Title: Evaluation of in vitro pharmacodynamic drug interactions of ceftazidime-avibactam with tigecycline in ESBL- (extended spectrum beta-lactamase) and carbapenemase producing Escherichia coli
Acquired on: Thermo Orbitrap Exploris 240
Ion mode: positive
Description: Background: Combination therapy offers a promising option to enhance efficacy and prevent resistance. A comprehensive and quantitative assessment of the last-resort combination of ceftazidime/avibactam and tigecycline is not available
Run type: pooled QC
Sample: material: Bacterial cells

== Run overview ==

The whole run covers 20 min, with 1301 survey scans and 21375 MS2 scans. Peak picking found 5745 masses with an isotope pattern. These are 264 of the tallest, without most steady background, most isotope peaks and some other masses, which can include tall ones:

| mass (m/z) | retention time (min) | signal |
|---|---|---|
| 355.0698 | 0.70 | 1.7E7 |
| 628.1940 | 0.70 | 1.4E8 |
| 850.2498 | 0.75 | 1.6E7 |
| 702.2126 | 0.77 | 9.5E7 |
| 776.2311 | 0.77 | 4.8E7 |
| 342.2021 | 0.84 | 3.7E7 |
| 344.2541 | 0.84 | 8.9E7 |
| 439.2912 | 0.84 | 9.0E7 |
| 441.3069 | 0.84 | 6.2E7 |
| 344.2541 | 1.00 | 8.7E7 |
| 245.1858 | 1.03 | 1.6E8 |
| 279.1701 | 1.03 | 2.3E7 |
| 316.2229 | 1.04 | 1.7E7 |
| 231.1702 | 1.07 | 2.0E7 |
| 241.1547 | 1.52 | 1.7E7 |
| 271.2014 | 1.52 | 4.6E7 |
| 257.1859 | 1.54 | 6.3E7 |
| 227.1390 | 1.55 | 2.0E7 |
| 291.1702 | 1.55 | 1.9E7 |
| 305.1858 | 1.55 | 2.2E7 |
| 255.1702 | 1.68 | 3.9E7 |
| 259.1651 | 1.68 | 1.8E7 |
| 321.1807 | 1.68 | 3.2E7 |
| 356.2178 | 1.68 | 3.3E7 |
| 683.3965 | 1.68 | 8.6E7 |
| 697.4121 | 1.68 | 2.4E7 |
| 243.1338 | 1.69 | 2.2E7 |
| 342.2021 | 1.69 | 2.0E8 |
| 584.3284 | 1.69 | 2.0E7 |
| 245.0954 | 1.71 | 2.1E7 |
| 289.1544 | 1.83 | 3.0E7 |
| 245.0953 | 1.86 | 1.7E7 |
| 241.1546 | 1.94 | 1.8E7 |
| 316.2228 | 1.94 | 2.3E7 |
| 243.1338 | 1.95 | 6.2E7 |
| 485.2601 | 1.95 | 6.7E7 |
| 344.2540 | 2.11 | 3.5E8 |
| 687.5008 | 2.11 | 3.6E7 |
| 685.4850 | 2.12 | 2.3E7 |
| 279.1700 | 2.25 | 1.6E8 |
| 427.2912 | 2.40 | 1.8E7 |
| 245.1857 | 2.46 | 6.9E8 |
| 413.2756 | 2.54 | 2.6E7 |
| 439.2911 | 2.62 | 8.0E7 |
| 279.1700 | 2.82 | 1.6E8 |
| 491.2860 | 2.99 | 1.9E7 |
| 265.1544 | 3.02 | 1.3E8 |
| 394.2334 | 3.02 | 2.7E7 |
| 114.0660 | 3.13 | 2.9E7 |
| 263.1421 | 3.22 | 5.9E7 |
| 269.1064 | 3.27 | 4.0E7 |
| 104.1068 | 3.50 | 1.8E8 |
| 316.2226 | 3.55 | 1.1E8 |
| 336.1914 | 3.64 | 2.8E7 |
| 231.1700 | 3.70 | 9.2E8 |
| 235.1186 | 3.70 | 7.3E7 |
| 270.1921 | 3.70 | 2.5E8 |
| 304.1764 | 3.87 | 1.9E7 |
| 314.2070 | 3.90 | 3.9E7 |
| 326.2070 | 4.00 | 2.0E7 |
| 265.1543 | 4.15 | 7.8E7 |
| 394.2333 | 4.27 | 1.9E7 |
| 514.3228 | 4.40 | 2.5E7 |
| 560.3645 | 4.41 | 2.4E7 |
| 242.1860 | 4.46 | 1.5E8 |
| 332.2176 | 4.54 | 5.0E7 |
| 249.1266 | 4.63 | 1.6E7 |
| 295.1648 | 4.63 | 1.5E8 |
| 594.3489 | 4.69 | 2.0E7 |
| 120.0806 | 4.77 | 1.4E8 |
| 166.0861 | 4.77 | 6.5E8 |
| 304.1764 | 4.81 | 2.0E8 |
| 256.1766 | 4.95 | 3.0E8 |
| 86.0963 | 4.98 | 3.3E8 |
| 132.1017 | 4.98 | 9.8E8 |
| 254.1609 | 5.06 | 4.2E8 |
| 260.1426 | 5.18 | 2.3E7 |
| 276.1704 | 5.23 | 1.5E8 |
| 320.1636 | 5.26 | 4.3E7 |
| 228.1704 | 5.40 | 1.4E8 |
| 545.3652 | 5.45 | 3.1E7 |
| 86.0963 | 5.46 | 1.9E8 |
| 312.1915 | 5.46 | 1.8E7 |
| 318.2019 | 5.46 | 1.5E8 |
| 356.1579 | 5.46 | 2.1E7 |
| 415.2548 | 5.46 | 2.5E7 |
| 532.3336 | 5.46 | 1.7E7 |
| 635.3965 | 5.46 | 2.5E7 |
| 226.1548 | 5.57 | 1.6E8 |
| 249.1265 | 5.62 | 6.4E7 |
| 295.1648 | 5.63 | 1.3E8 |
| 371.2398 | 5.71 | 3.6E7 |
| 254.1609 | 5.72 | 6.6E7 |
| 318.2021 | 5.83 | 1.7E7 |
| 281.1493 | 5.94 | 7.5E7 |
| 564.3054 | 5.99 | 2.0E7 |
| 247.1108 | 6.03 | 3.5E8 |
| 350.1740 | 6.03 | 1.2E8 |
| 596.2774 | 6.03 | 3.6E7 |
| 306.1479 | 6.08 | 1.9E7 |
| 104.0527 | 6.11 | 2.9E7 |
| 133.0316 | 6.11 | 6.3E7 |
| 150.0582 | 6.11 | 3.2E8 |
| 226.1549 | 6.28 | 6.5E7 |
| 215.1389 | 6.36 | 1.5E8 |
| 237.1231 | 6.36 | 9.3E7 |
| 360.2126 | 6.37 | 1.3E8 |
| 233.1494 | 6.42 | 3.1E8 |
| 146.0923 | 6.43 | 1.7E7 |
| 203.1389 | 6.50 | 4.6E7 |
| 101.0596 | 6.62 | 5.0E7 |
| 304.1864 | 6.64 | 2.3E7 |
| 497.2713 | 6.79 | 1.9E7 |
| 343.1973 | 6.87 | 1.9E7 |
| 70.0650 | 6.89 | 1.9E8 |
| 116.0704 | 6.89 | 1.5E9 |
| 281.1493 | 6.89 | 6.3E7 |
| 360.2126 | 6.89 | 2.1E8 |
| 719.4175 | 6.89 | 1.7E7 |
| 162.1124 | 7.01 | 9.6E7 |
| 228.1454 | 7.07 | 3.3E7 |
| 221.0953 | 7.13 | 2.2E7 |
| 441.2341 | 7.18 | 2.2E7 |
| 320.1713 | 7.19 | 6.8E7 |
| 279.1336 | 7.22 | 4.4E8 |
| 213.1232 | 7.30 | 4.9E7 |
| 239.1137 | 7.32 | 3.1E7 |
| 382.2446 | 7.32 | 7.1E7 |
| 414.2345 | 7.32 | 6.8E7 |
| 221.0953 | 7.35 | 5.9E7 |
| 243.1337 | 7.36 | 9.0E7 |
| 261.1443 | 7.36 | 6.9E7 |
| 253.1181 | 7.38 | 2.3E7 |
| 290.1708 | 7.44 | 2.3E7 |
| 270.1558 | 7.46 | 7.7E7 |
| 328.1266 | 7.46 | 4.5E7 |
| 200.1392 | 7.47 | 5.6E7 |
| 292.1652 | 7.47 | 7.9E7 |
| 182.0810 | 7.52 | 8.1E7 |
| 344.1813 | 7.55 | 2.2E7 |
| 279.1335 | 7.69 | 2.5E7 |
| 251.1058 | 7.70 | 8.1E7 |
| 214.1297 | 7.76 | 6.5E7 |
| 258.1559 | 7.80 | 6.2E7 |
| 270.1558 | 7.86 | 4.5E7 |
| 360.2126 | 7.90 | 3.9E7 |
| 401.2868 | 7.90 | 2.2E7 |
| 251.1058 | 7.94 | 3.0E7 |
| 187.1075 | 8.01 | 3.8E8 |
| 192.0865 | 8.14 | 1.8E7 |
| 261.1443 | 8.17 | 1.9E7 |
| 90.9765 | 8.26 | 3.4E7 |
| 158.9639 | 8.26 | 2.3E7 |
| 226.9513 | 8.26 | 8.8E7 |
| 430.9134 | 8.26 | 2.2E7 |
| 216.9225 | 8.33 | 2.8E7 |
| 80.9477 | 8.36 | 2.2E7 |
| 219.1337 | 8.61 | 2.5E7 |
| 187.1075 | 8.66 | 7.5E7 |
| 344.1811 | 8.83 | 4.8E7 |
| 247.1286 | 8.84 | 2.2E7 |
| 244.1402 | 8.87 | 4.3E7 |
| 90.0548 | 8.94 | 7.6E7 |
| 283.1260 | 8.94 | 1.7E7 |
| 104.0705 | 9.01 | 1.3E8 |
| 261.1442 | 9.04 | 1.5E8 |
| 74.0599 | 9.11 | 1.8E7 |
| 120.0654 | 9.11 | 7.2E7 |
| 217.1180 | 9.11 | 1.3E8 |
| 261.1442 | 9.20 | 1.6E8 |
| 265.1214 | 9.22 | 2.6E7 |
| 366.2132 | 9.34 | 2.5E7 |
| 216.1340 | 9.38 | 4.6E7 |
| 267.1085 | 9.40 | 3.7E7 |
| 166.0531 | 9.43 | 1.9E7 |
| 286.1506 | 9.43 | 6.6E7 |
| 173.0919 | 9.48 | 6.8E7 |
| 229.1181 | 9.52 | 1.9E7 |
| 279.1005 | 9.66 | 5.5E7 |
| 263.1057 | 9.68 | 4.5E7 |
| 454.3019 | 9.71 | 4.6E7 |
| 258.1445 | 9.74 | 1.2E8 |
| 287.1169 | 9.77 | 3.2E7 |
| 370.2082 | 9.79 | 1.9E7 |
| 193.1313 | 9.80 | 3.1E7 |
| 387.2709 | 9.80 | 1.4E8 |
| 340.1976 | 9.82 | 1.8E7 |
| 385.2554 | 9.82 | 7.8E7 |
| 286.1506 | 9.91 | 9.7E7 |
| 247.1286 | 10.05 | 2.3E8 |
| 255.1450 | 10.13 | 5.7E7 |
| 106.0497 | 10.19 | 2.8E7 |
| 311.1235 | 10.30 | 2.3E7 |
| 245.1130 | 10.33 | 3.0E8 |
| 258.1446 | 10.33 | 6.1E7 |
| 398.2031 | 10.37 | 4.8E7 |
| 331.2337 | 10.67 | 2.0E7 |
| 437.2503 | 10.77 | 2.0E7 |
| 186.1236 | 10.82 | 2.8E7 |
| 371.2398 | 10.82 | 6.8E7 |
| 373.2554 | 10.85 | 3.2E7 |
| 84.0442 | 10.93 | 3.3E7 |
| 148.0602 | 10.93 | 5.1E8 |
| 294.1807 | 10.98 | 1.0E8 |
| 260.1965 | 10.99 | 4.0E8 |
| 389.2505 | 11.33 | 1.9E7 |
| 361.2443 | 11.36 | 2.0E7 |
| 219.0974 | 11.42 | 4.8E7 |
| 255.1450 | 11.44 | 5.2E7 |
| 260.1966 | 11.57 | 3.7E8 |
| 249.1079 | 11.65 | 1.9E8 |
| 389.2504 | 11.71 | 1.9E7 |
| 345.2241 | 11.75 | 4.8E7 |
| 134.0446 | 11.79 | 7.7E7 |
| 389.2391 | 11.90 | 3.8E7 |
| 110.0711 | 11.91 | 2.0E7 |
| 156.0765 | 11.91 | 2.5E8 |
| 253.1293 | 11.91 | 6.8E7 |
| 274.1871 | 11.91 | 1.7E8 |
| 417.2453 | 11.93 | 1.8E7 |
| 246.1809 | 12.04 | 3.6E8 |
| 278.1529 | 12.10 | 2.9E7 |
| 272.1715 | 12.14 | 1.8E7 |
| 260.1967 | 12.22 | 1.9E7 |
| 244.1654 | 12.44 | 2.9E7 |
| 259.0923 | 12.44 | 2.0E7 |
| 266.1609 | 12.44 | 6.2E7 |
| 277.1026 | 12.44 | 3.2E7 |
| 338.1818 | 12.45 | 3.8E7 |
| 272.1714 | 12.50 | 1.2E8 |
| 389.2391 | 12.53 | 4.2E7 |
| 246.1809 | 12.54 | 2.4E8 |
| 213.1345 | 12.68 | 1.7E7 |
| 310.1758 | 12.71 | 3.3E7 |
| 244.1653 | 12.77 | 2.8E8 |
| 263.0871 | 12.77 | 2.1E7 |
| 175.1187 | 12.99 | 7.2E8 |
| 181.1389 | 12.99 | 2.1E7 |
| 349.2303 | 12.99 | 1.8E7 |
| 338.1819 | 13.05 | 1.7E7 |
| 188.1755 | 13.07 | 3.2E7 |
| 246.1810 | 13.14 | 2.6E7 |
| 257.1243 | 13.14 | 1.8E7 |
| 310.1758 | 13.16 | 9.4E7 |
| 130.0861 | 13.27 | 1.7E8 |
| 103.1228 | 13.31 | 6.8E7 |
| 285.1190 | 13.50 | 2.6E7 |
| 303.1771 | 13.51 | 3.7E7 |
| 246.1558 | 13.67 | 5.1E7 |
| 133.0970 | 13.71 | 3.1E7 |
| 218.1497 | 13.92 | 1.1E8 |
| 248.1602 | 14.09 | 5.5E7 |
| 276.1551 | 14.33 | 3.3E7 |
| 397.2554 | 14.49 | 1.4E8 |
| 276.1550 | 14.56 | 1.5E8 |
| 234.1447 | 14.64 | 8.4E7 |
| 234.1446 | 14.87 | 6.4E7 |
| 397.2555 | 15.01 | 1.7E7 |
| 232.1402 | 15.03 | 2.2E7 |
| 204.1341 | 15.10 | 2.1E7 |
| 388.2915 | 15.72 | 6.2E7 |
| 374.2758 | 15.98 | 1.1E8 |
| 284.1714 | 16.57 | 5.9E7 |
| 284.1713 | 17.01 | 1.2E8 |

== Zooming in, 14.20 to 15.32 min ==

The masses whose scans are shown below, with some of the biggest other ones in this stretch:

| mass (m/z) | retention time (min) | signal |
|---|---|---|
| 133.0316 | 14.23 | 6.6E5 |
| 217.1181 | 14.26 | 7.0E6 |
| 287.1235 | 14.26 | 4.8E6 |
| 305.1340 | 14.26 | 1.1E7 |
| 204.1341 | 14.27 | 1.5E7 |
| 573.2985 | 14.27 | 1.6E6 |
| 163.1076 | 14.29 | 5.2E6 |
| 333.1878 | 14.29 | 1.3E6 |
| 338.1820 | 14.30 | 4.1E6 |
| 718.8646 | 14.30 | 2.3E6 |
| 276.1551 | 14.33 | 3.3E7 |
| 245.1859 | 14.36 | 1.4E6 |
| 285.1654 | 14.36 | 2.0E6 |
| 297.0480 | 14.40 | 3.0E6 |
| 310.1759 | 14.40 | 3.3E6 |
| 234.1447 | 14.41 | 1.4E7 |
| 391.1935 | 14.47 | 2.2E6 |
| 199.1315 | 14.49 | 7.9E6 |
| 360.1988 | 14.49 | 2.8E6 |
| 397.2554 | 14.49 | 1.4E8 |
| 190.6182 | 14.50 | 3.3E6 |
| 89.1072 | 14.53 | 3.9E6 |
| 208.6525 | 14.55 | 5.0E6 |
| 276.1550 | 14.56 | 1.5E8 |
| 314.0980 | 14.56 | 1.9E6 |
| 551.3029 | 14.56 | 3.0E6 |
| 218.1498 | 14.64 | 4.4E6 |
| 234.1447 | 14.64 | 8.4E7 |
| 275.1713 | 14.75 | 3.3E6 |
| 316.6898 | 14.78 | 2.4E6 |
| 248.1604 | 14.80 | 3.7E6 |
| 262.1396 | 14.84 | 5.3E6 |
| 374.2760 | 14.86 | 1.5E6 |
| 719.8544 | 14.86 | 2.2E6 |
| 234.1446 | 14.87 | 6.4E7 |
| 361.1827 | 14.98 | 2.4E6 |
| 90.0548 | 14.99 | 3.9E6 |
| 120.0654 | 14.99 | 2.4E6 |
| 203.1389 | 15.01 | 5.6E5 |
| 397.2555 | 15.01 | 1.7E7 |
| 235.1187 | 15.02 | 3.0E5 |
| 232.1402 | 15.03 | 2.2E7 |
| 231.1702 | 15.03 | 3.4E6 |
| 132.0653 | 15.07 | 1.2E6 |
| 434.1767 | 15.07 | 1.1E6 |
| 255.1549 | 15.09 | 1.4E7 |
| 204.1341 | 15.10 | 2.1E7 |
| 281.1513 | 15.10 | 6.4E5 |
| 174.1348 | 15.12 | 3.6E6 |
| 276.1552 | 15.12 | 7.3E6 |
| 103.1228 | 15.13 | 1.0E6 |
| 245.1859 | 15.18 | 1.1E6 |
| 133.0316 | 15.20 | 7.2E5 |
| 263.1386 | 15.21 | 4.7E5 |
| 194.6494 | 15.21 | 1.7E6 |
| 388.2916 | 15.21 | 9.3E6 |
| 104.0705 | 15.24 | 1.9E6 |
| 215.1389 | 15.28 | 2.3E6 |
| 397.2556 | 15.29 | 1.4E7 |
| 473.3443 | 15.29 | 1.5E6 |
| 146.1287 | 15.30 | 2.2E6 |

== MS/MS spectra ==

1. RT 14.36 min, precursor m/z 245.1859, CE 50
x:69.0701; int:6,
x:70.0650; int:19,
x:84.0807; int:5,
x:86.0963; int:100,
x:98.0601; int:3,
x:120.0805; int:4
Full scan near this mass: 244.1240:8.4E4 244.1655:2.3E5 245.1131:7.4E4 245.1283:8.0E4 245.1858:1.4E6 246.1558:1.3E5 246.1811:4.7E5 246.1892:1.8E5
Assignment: [M+H]+ of C12H24N2O3; a weak lead is H-Leu-Ile-OH, CCC(C)C(NC(=O)C(N)CC(C)C)C(=O)O or something close to it. Class: Carboxylic acids and derivatives.
Assigned peaks: m/z 69.0701 C5H9+; m/z 70.0650 C4H8N+; m/z 84.0807 C5H10N+; m/z 86.0963 C5H12N+

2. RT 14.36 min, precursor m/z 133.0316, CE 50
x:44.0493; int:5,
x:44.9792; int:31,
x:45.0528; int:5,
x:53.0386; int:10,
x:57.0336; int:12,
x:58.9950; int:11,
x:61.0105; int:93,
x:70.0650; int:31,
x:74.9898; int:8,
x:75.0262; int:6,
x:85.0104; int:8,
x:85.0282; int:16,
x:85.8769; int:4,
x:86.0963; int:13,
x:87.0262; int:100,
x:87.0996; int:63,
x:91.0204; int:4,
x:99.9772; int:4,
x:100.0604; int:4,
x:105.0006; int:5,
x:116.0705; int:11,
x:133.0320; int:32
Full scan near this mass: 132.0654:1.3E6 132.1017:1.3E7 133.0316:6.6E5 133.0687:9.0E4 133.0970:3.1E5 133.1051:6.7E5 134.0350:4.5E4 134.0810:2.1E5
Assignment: Neutral losses: CH2O2 to 87.0262. By mass alone: 85.0282 C4H5O2+, 57.0336 C3H5O+, 53.0386 C4H5+. No confident formula. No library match. The spectrum may be mixed.

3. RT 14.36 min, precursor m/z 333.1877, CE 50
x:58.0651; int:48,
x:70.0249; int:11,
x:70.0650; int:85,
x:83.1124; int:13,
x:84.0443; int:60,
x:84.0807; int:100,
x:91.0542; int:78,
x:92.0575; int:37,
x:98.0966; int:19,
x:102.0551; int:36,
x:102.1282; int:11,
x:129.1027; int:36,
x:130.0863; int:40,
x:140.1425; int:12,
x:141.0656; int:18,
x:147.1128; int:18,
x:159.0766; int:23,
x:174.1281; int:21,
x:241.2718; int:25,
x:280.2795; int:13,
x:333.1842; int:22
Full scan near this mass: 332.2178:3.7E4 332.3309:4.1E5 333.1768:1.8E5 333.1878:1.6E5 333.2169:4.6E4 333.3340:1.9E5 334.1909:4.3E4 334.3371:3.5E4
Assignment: Likely formula C12H24N6O5 ([M+H]+, ion C12H25N6O5+). A better scan would help confirm this. The spectrum may be mixed.
Candidates for C12H24N6O5 [M+H]+, with the chance of each: 0.30 Arg-Thr-Gly, CC(O)C(NC(=O)C(N)CCCN=C(N)N)C(=O)NCC(=O)O; 0.70 something else
Assigned peaks: m/z 58.0651 C3H8N+; m/z 70.0650 C4H8N+; m/z 84.0443 C4H6NO+; m/z 84.0807 C5H10N+; m/z 91.0542 C7H7+; m/z 98.0966 C6H12N+; m/z 102.0551 C4H8NO2+; m/z 102.1282 C6H16N+; m/z 129.1027 C6H13N2O+; m/z 130.0863 C6H12NO2+; m/z 140.1425 C9H18N+; m/z 141.0656 C6H9N2O2+; m/z 147.1128 C6H15N2O2+; m/z 159.0766 C6H11N2O3+; m/z 333.1842 C12H25N6O5+ (precursor)

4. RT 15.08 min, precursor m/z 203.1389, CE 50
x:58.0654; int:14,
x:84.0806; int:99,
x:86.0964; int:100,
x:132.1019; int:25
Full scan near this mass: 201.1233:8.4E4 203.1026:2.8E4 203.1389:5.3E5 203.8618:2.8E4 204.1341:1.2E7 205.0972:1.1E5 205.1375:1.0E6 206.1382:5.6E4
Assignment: Likely formula C9H18N2O3 ([M+H]+, ion C9H19N2O3+). Class: Carboxylic acids and derivatives.
Candidates for C9H18N2O3 [M+H]+, with the chance of each: 0.16 Ala-Ile, CCC(C)C(NC(=O)C(C)N)C(=O)O; 0.09 Ala-Leu, CC(C)CC(NC(=O)C(C)N)C(=O)O; 0.06 H-Beta-Ala-Leu-OH, CC(C)CC(NC(=O)CCN)C(=O)O; 0.69 something else
Assigned peaks: m/z 58.0654 C3H8N+; m/z 84.0806 C5H10N+; m/z 86.0964 C5H12N+; m/z 132.1019 C6H14NO2+ (loss of C3H5NO)

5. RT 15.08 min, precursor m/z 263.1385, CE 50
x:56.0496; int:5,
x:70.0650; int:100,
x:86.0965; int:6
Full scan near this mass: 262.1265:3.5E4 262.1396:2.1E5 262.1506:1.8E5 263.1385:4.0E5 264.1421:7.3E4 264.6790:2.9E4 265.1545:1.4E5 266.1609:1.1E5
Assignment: Ion formula probably C14H19N2O3+.
Assigned peaks: m/z 56.0496 C3H6N+; m/z 70.0650 C4H8N+; m/z 86.0965 C5H12N+

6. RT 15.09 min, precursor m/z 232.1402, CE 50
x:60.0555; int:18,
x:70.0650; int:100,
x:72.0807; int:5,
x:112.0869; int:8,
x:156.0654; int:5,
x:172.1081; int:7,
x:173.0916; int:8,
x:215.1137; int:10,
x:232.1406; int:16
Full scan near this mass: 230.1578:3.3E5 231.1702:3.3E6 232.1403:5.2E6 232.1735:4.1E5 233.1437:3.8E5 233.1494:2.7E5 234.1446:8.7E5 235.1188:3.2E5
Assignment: [M+H]+ of C8H17N5O3; a weak lead is Arginylglycine, N=C(N)NCCCC(N)C(=O)NCC(=O)O or something close to it. Class: Carboxylic acids and derivatives.
Assigned peaks: m/z 70.0650 C4H8N+; m/z 72.0807 C4H10N+; m/z 112.0869 C5H10N3+; m/z 172.1081 C7H14N3O2+ (loss of CH4N2O); m/z 173.0916 C7H13N2O3+ (loss of CH5N3); m/z 215.1137 C8H15N4O3+ (loss of NH3); m/z 232.1406 C8H18N5O3+ (precursor)

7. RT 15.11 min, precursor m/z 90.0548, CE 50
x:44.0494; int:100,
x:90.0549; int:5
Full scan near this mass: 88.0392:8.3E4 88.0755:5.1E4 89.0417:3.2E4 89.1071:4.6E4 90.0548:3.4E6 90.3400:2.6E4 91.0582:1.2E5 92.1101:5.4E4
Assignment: Tentatively Alanine, CC(N)C(=O)O (C3H7NO2, [M+H]+). Class: Carboxylic acids and derivatives.
Candidates for C3H7NO2 [M+H]+, with the chance of each: 0.51 Alanine, CC(N)C(=O)O; 0.13 Sarcosine, CNCC(=O)O; 0.36 something else
Assigned peaks: m/z 44.0494 C2H6N+ (loss of CH2O2); m/z 90.0549 C3H8NO2+ (precursor)

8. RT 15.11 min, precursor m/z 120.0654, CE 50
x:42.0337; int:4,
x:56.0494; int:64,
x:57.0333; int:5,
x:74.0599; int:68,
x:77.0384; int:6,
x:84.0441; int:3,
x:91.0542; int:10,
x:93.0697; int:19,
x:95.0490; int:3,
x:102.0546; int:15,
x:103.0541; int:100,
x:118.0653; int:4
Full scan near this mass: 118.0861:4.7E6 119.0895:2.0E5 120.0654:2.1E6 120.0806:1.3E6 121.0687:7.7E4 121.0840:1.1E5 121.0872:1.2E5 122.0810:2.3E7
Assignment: Ion formula C4H10NO3+; adduct and structure open. Class: Carboxylic acids and derivatives.
Assigned peaks: m/z 42.0337 C2H4N+ (loss of C2H6O3); m/z 56.0494 C3H6N+ (loss of CH2O2 + H2O); m/z 57.0333 C3H5O+ (loss of CH5NO2); m/z 74.0599 C3H8NO+ (loss of CH2O2); m/z 102.0546 C4H8NO2+ (loss of H2O)

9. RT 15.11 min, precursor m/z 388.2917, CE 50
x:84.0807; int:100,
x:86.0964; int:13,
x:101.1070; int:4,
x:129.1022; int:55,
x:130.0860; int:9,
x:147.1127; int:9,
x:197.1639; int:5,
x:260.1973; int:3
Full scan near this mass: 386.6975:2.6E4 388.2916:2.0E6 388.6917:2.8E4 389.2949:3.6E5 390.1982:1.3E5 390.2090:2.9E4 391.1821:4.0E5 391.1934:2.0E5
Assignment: Likely formula C18H37N5O4 ([M+H]+, ion C18H38N5O4+).
Candidates for C18H37N5O4 [M+H]+, with the chance of each: 0.13 lysylleucyllysine, CC(C)CC(NC(=O)C(N)CCCCN)C(=O)NC(CCCCN)C(=O)O; 0.04 leucyllysyllysine, CC(C)CC(N)C(=O)NC(CCCCN)C(=O)NC(CCCCN)C(=O)O; 0.04 lysylisoleucyllysine, CCC(C)C(NC(=O)C(N)CCCCN)C(=O)NC(CCCCN)C(=O)O; 0.79 something else
Assigned peaks: m/z 84.0807 C5H10N+; m/z 86.0964 C5H12N+; m/z 129.1022 C6H13N2O+; m/z 130.0860 C6H12NO2+; m/z 147.1127 C6H15N2O2+; m/z 197.1639 C11H21N2O+

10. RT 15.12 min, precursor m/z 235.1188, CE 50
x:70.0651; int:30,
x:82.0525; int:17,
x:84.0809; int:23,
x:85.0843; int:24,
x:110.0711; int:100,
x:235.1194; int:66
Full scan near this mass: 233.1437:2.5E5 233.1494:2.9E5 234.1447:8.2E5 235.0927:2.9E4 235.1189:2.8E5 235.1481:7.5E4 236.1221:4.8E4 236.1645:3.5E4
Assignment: [M+H]+ of C11H14N4O2, probably Cyclo(his-pro), O=C1C(Cc2cnc[nH]2)N=C(O)C2CCCN12. Class: Carboxylic acids and derivatives.
Candidates for C11H14N4O2 [M+H]+, with the chance of each: 0.88 Cyclo(his-pro), O=C1C(Cc2cnc[nH]2)N=C(O)C2CCCN12; 0.12 something else
Assigned peaks: m/z 70.0651 C4H8N+ pyrrolinium (proline/pyrrolidine immonium); m/z 84.0809 C5H10N+; m/z 110.0711 C5H8N3+ histidine immonium; m/z 235.1194 C11H15N4O2+ (precursor)

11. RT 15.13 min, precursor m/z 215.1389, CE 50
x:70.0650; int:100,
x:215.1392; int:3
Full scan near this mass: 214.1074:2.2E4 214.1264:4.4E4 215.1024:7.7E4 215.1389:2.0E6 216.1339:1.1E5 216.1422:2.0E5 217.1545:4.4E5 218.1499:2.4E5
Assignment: Likely H-Pro-Val-OH, CC(C)C(NC(=O)C1CCCN1)C(=O)O or a close isomer (C10H18N2O3, [M+H]+). Class: Carboxylic acids and derivatives.
Assigned peaks: m/z 70.0650 C4H8N+; m/z 215.1392 C10H19N2O3+ (precursor)

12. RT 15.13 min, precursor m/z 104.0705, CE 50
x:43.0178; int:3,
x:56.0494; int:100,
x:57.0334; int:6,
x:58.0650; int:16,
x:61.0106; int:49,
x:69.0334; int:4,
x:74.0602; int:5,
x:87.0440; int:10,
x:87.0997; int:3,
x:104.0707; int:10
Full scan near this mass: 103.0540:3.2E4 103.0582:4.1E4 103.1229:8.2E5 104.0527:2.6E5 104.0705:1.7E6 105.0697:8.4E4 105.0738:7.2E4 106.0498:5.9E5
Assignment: Likely formula C4H9NO2 ([M+H]+, ion C4H10NO2+).
Candidates for C4H9NO2 [M+H]+, with the chance of each: 0.11 (3-aminooxetan-3-yl)methanol, NC1(CO)COC1; 0.89 something else
Assigned peaks: m/z 56.0494 C3H6N+ (loss of CH4O2); m/z 57.0334 C3H5O+ (loss of CH5NO); m/z 58.0650 C3H8N+ (loss of CH2O2); m/z 69.0334 C4H5O+ (loss of H2O + NH3); m/z 74.0602 C3H8NO+ (loss of CH2O); m/z 87.0440 C4H7O2+ (loss of NH3); m/z 104.0707 C4H10NO2+ (precursor)

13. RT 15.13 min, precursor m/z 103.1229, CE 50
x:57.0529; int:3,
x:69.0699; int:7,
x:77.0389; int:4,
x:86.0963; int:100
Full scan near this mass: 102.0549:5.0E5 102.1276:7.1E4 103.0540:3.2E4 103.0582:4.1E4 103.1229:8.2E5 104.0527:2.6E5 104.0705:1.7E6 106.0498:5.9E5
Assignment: [M+H]+ of C5H14N2, probably Cadaverine, NCCCCCN. Class: Organonitrogen compounds.
Candidates for C5H14N2 [M+H]+, with the chance of each: 0.86 Cadaverine, NCCCCCN; 0.14 something else
Assigned peaks: m/z 86.0963 C5H12N+ (loss of NH3)

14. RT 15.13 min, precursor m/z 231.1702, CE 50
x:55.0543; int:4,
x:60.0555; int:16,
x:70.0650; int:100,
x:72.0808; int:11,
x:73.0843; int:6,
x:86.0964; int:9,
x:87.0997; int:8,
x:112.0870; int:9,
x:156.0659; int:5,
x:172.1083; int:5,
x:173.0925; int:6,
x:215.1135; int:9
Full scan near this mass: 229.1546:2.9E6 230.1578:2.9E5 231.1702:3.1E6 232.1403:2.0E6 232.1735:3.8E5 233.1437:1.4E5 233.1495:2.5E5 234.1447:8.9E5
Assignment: Likely formula C11H22N2O3 ([M+H]+, ion C11H23N2O3+). Class: Carboxylic acids and derivatives.
Assigned peaks: m/z 55.0543 C4H7+; m/z 70.0650 C4H8N+; m/z 72.0808 C4H10N+; m/z 86.0964 C5H12N+; m/z 173.0925 C7H13N2O3+ (loss of C4H10)

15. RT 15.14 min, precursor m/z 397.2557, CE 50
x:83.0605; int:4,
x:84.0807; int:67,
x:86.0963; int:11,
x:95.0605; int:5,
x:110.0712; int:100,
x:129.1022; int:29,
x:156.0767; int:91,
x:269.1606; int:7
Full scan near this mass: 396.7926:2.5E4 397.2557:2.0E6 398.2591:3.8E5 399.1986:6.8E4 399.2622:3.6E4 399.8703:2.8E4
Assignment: [M+H]+ of C18H32N6O4; a weak lead is CC(C)CC(NC(=O)C(Cc1cnc[nH]1)NC(=O)C(N)CCCCN)C(=O)O or something close to it. Class: Polypeptides.
Assigned peaks: m/z 83.0605 C4H7N2+; m/z 84.0807 C5H10N+; m/z 86.0963 C5H12N+; m/z 95.0605 C5H7N2+; m/z 110.0712 C5H8N3+; m/z 129.1022 C6H13N2O+; m/z 156.0767 C6H10N3O2+; m/z 269.1606 C12H21N4O3+

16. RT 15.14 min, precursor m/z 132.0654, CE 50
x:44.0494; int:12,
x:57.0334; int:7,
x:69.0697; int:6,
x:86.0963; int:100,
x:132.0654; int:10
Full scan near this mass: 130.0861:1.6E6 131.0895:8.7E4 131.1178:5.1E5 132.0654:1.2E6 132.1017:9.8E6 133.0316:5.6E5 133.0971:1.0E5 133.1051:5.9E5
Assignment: Ion formula C5H10NO3+; adduct and structure open. Some main peaks are unassigned, so the spectrum may be mixed. The spectrum may be mixed.

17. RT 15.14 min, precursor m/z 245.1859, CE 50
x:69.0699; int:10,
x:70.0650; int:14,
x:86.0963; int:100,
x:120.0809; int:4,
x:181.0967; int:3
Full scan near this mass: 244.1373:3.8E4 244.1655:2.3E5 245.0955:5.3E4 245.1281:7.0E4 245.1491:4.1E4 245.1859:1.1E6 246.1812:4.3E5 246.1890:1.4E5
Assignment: [M+H]+ of C12H24N2O3; a weak lead is H-Leu-Ile-OH, CCC(C)C(NC(=O)C(N)CC(C)C)C(=O)O or something close to it. Class: Carboxylic acids and derivatives.
Assigned peaks: m/z 69.0699 C5H9+; m/z 70.0650 C4H8N+; m/z 86.0963 C5H12N+; m/z 120.0809 C8H10N+

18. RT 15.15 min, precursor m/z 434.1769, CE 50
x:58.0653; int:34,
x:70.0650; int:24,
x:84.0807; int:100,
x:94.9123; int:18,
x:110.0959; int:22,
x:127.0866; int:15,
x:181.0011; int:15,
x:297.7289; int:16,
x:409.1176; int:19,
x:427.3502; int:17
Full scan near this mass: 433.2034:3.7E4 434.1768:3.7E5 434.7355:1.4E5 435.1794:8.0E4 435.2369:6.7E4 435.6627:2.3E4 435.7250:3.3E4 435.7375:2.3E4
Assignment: By mass alone: 127.0866 C6H11N2O+, 110.0959 C7H12N+, 84.0807 C5H10N+, 70.0650 C4H8N+, 58.0653 C3H8N+. Often a marker: 84.0807 (lysine or pipecolate immonium), 70.0650 (proline immonium); isomers are possible. Formula candidates: C17H28N3O10+, score 0.16; C18H32N3O5S2+, score 0.12. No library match.

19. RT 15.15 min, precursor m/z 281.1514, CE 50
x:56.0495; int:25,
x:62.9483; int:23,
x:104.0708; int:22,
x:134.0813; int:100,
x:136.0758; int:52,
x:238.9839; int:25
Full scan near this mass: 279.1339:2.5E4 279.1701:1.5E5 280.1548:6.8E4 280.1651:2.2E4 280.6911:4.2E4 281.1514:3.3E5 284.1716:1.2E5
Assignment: By mass alone: 136.0758 C8H10NO+, 134.0813 C5H12NO3+, 104.0708 C4H10NO2+, 56.0495 C3H6N+. Often a marker: 136.0758 (tyrosine immonium); isomers are possible. No confident formula. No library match.

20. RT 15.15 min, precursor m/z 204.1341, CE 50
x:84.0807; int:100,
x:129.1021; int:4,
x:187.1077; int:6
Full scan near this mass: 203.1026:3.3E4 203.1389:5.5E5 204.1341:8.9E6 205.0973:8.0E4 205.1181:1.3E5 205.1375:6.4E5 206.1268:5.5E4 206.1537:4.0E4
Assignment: [M+H]+ of C8H17N3O3; a weak lead is lysylglycine, NCCCCC(N)C(=O)NCC(=O)O or something close to it. Class: Carboxylic acids and derivatives.
Assigned peaks: m/z 84.0807 C5H10N+; m/z 187.1077 C8H15N2O3+ (loss of NH3)

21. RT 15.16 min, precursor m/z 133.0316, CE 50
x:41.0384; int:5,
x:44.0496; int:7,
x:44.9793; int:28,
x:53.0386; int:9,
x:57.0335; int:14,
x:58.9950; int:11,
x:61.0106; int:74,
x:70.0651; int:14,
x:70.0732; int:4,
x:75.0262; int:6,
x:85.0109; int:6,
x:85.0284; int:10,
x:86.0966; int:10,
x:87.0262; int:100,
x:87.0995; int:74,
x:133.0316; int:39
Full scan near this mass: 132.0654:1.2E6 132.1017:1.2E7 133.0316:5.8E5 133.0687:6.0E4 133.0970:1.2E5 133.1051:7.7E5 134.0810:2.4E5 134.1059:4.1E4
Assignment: Neutral losses: CH2O2 to 87.0262. By mass alone: 85.0284 C4H5O2+, 57.0335 C3H5O+, 53.0386 C4H5+, 41.0384 C3H5+. No confident formula. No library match. The spectrum may be mixed.

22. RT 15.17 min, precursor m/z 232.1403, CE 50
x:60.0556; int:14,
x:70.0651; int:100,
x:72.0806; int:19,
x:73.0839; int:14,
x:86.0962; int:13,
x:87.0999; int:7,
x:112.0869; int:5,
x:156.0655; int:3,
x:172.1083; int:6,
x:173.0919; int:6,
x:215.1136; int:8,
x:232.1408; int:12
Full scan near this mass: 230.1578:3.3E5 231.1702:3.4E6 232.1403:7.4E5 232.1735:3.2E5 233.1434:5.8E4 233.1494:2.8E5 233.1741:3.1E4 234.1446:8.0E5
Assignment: [M+H]+ of C8H17N5O3; a weak lead is Arginylglycine, N=C(N)NCCCC(N)C(=O)NCC(=O)O or something close to it. Class: Carboxylic acids and derivatives.
Assigned peaks: m/z 70.0651 C4H8N+; m/z 72.0806 C4H10N+; m/z 86.0962 C5H12N+; m/z 112.0869 C5H10N3+; m/z 172.1083 C7H14N3O2+ (loss of CH4N2O); m/z 173.0919 C7H13N2O3+ (loss of CH5N3); m/z 215.1136 C8H15N4O3+ (loss of NH3); m/z 232.1408 C8H18N5O3+ (precursor)

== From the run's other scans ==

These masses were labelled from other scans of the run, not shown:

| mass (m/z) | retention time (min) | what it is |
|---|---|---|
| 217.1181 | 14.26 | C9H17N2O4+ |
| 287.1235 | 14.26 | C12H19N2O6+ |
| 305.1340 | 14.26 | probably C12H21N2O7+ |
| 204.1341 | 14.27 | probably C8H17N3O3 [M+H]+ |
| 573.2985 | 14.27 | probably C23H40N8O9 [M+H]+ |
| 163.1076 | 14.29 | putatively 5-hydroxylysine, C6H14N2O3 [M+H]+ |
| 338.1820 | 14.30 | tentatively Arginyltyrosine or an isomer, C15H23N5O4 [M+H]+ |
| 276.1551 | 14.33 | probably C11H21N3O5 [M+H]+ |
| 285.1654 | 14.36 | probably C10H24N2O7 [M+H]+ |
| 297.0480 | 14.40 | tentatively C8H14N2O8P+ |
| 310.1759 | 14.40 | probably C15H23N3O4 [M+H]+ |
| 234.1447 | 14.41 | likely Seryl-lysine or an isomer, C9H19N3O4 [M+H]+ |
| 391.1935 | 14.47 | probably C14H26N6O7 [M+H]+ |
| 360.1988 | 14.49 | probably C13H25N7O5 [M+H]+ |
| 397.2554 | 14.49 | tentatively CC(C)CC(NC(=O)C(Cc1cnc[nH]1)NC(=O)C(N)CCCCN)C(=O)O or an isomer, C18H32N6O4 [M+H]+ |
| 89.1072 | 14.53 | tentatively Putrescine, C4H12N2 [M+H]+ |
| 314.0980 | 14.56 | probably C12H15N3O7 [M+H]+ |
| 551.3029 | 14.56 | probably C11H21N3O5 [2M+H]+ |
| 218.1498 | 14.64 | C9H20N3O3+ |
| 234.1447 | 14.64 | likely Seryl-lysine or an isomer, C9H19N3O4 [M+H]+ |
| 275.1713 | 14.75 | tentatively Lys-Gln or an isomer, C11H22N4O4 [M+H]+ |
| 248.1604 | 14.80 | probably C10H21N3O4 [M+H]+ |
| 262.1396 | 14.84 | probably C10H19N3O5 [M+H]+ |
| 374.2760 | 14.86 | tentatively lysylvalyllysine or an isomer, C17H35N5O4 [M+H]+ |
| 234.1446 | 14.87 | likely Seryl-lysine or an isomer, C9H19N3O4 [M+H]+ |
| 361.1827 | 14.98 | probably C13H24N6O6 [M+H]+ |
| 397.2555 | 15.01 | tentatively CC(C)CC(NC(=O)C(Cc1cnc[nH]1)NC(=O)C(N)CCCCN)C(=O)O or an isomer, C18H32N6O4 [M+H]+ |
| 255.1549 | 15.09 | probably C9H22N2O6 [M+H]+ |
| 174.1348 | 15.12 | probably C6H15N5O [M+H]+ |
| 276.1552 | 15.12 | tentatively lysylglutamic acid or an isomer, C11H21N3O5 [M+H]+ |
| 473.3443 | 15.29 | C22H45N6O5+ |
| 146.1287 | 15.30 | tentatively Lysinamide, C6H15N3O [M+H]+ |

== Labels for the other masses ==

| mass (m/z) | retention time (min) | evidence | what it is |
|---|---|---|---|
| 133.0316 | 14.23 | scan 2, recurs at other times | no label (perhaps background, or a peak's tail) |
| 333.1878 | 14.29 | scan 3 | probably C12H24N6O5 [M+H]+ (the spectrum may be mixed) |
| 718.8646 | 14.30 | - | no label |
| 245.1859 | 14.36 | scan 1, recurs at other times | tentatively H-Leu-Ile-OH or an isomer, C12H24N2O3 [M+H]+ (perhaps background, or a peak's tail) |
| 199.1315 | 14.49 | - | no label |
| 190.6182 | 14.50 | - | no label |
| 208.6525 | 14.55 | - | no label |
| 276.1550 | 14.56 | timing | probably [M+H]+ of the molecule that gives 551.3029 (C11H21N3O5) |
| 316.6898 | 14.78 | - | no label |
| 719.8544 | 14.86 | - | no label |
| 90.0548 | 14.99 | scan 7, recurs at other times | tentatively Alanine, C3H7NO2 [M+H]+ (perhaps background, or a peak's tail) |
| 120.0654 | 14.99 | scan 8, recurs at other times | C4H10NO3+ (perhaps background, or a peak's tail) |
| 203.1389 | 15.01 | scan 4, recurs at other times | probably C9H18N2O3 [M+H]+ (perhaps background, or a peak's tail) |
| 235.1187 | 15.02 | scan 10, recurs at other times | likely Cyclo(his-pro), C11H14N4O2 [M+H]+ (perhaps background, or a peak's tail) |
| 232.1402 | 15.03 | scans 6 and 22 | tentatively Arginylglycine or an isomer, C8H17N5O3 [M+H]+ |
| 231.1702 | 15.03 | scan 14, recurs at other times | probably C11H22N2O3 [M+H]+ (perhaps background, or a peak's tail) |
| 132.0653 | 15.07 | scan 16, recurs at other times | probably C5H10NO3+ (the spectrum may be mixed) (perhaps background, or a peak's tail) |
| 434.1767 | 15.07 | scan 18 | no label |
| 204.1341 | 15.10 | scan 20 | tentatively lysylglycine or an isomer, C8H17N3O3 [M+H]+ |
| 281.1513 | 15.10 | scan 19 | no label |
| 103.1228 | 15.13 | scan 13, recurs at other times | likely Cadaverine, C5H14N2 [M+H]+ (perhaps background, or a peak's tail) |
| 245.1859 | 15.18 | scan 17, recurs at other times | tentatively H-Leu-Ile-OH or an isomer, C12H24N2O3 [M+H]+ (perhaps background, or a peak's tail) |
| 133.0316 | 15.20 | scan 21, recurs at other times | no label (perhaps background, or a peak's tail) |
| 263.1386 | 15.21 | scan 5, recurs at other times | tentatively C14H19N2O3+ (perhaps background, or a peak's tail) |
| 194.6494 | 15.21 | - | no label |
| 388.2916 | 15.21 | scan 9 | probably C18H37N5O4 [M+H]+ |
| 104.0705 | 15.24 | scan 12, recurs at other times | probably C4H9NO2 [M+H]+ (perhaps background, or a peak's tail) |
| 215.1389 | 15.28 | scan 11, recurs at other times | likely H-Pro-Val-OH or an isomer, C10H18N2O3 [M+H]+ (perhaps background, or a peak's tail) |
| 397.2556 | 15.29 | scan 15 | tentatively CC(C)CC(NC(=O)C(Cc1cnc[nH]1)NC(=O)C(N)CCCCN)C(=O)O or an isomer, C18H32N6O4 [M+H]+ |

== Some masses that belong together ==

- At 14.56 min, 2 masses probably come from one molecule, C11H21N3O5: 551.3029 [2M+H]+ and 276.1550 [M+H]+.